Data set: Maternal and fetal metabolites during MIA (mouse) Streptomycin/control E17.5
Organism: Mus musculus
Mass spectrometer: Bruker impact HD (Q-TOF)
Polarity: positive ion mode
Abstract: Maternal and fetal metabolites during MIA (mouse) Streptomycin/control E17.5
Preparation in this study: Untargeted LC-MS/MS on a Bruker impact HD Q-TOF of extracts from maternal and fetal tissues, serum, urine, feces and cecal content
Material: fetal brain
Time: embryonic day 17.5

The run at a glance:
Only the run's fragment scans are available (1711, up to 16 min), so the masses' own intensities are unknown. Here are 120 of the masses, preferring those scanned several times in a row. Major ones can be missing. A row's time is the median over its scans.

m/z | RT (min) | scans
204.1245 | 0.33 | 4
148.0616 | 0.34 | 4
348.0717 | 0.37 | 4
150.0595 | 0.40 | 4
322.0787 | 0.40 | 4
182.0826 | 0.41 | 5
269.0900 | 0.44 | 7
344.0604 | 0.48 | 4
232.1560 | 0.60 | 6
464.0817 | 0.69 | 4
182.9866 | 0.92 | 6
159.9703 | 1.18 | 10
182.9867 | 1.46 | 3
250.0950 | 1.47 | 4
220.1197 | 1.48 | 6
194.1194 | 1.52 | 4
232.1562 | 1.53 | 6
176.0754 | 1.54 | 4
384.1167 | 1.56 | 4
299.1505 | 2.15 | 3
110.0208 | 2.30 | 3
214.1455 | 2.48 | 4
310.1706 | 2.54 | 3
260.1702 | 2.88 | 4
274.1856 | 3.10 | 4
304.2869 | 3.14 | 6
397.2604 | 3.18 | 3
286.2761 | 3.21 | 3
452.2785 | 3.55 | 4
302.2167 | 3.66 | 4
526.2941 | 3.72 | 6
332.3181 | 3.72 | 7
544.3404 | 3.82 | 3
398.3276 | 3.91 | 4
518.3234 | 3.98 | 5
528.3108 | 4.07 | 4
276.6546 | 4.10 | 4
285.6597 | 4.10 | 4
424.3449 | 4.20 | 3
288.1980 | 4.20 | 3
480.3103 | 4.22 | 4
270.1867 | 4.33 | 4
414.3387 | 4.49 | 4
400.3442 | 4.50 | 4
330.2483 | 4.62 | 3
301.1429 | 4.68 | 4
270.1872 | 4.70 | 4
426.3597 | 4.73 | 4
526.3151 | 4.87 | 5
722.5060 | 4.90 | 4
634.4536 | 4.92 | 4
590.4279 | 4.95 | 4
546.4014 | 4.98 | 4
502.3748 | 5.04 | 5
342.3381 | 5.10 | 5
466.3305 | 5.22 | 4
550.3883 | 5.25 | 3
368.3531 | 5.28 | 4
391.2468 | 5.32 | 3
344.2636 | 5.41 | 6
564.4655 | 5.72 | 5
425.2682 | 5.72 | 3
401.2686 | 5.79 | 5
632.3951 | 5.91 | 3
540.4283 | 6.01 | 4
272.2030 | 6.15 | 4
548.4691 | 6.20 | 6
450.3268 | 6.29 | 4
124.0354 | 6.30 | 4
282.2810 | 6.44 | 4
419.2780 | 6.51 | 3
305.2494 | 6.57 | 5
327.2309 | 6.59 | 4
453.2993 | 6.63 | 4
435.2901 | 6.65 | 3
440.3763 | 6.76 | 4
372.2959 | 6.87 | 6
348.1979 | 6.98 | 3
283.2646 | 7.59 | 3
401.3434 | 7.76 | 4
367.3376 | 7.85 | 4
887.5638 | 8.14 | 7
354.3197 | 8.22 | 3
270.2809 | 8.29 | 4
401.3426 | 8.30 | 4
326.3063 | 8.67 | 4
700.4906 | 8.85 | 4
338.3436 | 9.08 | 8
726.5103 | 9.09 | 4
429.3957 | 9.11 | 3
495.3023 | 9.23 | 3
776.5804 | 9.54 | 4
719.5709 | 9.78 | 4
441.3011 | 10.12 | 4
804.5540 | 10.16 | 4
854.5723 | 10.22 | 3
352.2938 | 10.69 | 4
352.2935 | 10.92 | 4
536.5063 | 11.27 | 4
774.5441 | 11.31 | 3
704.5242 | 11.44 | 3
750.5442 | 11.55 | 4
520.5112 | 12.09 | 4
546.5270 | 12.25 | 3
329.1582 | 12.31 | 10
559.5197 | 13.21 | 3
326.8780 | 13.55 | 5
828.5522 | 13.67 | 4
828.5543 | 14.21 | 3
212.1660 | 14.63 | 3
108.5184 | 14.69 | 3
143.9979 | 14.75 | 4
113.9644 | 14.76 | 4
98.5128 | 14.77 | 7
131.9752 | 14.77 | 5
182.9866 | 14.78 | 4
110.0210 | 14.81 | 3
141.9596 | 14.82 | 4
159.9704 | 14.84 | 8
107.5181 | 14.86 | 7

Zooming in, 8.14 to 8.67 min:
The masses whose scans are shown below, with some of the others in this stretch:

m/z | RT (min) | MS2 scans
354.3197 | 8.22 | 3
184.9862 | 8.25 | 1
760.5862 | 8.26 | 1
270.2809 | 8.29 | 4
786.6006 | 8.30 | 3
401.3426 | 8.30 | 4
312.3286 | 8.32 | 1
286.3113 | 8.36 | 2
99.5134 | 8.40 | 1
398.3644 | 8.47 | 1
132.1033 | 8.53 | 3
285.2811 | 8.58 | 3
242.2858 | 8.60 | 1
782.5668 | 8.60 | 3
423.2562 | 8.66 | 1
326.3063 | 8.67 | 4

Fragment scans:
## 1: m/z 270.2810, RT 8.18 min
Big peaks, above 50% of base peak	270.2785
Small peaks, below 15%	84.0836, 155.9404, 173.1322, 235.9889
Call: Ion formula probably C17H36NO+. A better scan would help confirm this.

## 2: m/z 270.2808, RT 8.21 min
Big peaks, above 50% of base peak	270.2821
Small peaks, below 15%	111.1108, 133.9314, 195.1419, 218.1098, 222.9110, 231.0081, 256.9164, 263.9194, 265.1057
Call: Ion formula probably C17H36NO+. A better scan would help confirm this.

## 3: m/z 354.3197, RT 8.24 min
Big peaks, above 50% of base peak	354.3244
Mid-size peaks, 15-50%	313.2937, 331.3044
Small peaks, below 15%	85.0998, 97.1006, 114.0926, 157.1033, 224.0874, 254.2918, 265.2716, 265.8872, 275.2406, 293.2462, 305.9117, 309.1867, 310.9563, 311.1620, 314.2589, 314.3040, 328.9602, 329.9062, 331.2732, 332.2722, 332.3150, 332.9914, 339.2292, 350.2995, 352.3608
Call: Fragments with one fitting formula: 157.1033 C12H13+, 114.0926 C6H12NO+, 97.1006 C7H13+.

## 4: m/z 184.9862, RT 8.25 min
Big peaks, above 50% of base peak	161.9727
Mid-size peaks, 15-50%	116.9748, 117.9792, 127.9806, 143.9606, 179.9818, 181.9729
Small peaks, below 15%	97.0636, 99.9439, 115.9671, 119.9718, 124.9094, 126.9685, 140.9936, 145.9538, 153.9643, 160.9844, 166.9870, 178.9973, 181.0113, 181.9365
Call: Likely inorganic or metal-containing ion.

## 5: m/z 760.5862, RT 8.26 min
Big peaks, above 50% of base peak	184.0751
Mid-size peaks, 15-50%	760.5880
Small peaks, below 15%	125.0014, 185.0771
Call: Lipid: PC 34:1 (C42H82NO8P, [M+H]+).
Assigned peaks: 760.5880: C42H83NO8P+ precursor; 184.0751: C5H15NO4P+

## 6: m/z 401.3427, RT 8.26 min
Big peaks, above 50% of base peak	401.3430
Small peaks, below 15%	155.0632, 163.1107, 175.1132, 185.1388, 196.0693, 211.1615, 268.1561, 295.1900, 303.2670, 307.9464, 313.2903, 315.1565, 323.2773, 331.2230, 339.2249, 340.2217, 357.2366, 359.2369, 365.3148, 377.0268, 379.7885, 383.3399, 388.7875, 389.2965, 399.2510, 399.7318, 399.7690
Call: Ion formula probably C27H45O2+.

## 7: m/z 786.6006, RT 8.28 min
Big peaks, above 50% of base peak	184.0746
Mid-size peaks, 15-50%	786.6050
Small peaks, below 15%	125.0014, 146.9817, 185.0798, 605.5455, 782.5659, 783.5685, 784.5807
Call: The ion is C44H85NO8P+. Likely class: Glycerophospholipids.
Assigned peaks: 786.6050: C44H85NO8P+ precursor; 184.0746: C5H15NO4P+; 125.0014: C2H6O4P+

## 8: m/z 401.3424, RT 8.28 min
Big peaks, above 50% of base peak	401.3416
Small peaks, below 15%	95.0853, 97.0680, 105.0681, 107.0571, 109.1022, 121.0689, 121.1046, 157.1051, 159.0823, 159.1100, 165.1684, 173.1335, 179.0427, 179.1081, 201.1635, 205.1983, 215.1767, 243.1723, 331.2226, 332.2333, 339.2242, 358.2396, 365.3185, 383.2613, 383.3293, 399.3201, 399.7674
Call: The ion is C27H45O2+.

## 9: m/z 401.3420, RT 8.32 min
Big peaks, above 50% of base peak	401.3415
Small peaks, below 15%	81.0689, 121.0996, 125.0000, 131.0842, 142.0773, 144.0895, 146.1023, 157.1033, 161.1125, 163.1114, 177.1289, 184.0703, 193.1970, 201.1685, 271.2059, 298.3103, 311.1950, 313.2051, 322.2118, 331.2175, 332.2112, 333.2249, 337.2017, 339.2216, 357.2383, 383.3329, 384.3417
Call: Ion formula probably C27H45O2+.

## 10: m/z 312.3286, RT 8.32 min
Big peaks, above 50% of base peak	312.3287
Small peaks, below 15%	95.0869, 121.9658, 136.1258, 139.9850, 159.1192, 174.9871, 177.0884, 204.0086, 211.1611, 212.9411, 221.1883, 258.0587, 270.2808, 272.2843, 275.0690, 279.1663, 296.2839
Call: Ion formula probably C20H42NO+. A better scan would help confirm this.

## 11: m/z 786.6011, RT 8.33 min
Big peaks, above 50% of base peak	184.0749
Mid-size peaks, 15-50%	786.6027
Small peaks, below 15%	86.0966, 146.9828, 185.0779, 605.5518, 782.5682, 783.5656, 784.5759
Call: The ion is C44H85NO8P+. Likely class: Glycerophospholipids.
Assigned peaks: 786.6027: C44H85NO8P+ precursor; 605.5518: C39H73O4+ (C5H12NO4P lost); 184.0749: C5H15NO4P+

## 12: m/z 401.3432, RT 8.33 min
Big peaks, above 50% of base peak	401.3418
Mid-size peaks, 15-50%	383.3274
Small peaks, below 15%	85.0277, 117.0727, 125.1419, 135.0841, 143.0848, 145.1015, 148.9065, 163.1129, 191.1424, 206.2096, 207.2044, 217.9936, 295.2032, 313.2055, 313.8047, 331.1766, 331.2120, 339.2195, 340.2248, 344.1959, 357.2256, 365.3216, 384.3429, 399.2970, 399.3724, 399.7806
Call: Ion formula probably C27H45O2+.

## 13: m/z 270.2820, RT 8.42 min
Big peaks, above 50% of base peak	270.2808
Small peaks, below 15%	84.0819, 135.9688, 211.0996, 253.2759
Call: Ion formula probably C17H36NO+. A better scan would help confirm this.

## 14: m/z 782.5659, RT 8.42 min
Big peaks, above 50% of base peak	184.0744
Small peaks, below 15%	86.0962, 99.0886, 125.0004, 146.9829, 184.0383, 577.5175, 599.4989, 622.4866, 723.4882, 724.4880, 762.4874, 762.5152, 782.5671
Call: Ion formula probably C42H82NNaO8P+.

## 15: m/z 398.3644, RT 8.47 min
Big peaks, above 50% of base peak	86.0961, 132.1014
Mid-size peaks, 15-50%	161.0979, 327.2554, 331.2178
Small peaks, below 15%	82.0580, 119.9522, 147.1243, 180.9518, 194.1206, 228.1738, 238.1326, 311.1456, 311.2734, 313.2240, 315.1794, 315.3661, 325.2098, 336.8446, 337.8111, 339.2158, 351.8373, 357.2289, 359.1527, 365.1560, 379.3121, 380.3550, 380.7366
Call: [M+H]+ of C24H47NO3; a weak lead is 4-methyl-2-(octadecanoylamino)pentanoic acid, CCCCCCCCCCCCCCCCCC(=O)NC(CC(C)C)C(=O)O or something close to it. Likely class: Carboxylic acids and derivatives.
Assigned peaks: 380.3550: C24H46NO2+ (H2O lost); 161.0979: C11H13O+; 132.1014: C6H14NO2+; 86.0961: C5H12N+

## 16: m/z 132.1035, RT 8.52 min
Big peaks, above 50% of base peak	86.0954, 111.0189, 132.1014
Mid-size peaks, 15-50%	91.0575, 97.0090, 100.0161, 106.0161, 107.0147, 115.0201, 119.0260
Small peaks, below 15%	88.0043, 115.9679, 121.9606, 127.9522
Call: The ion is C6H14NO2+. A better scan would help confirm this.

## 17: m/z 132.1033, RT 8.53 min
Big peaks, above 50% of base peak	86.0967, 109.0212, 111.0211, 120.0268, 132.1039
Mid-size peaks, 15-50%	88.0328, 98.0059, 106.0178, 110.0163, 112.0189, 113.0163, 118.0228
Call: The ion is C6H14NO2+. Some main peaks are unassigned, so the spectrum may be mixed.

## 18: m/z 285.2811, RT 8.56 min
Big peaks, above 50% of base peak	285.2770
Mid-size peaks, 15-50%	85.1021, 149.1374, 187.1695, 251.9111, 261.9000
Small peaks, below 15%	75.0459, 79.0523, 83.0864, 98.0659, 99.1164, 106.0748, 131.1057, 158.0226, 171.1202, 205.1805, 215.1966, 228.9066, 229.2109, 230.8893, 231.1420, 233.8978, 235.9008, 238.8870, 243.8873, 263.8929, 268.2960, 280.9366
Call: Fragments with one fitting formula: 85.1021 C6H13+, 83.0864 C6H11+.

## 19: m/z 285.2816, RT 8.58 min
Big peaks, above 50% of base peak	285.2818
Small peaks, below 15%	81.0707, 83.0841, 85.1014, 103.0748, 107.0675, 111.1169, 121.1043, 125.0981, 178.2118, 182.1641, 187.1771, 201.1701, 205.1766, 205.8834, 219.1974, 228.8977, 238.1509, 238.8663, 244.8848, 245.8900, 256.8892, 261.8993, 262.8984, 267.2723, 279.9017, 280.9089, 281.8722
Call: Ion formula probably C18H37O2+. A better scan would help confirm this.

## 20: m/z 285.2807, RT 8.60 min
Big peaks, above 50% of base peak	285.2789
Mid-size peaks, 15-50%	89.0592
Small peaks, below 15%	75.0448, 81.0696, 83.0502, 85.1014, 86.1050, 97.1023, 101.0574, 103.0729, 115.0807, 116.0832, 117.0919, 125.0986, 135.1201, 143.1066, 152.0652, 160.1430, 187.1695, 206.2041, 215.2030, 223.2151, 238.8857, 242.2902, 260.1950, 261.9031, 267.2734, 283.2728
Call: The ion is C18H37O2+.

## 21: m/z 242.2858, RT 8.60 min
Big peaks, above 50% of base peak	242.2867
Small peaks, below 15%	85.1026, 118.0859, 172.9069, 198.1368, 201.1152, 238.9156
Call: Ion formula probably C16H36N+.

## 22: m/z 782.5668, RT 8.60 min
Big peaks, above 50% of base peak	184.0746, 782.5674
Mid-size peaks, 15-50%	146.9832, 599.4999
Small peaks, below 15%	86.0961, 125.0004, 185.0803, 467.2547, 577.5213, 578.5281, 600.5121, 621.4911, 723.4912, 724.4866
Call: The ion is C42H82NNaO8P+. Likely class: Glycerophospholipids.
Assigned peaks: 782.5674: C42H82NNaO8P+ precursor; 724.4866: C38H72NNaO8P+ (C4H10 lost); 146.9832: C2H5NaO4P+; 86.0961: C5H12N+

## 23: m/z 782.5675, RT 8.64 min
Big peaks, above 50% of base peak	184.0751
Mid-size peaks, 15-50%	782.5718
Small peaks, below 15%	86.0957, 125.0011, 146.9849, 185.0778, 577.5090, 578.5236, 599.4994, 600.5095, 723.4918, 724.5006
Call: Ion formula probably C42H82NNaO8P+.
Assigned peaks: 782.5718: C42H82NNaO8P+ precursor; 723.4918: C39H73NaO8P+ (C3H9N lost); 146.9849: C4H4O4P+; 86.0957: C5H12N+

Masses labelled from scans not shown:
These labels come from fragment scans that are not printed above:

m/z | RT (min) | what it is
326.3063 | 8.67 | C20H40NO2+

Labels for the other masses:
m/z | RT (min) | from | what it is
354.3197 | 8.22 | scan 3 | no label
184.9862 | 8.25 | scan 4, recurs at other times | probably an inorganic or metal-containing ion (perhaps background, or a peak's tail)
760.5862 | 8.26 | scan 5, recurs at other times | PC 34:1, C42H82NO8P [M+H]+ (perhaps background, or a peak's tail)
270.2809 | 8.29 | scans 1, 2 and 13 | tentatively C17H36NO+
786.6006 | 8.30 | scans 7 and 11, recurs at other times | C44H85NO8P+ (perhaps background, or a peak's tail)
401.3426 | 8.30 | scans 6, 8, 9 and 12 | tentatively C27H45O2+
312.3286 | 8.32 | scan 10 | tentatively C20H42NO+
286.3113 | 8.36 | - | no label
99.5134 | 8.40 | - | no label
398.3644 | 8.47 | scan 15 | tentatively 4-methyl-2-(octadecanoylamino)pentanoic acid or an isomer, C24H47NO3 [M+H]+
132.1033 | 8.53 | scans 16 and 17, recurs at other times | probably C6H14NO2+ (perhaps background, or a peak's tail)
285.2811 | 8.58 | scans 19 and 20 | tentatively C18H37O2+
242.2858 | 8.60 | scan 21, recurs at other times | tentatively C16H36N+ (perhaps background, or a peak's tail)
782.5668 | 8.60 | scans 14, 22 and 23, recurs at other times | tentatively C42H82NNaO8P+ (perhaps background, or a peak's tail)
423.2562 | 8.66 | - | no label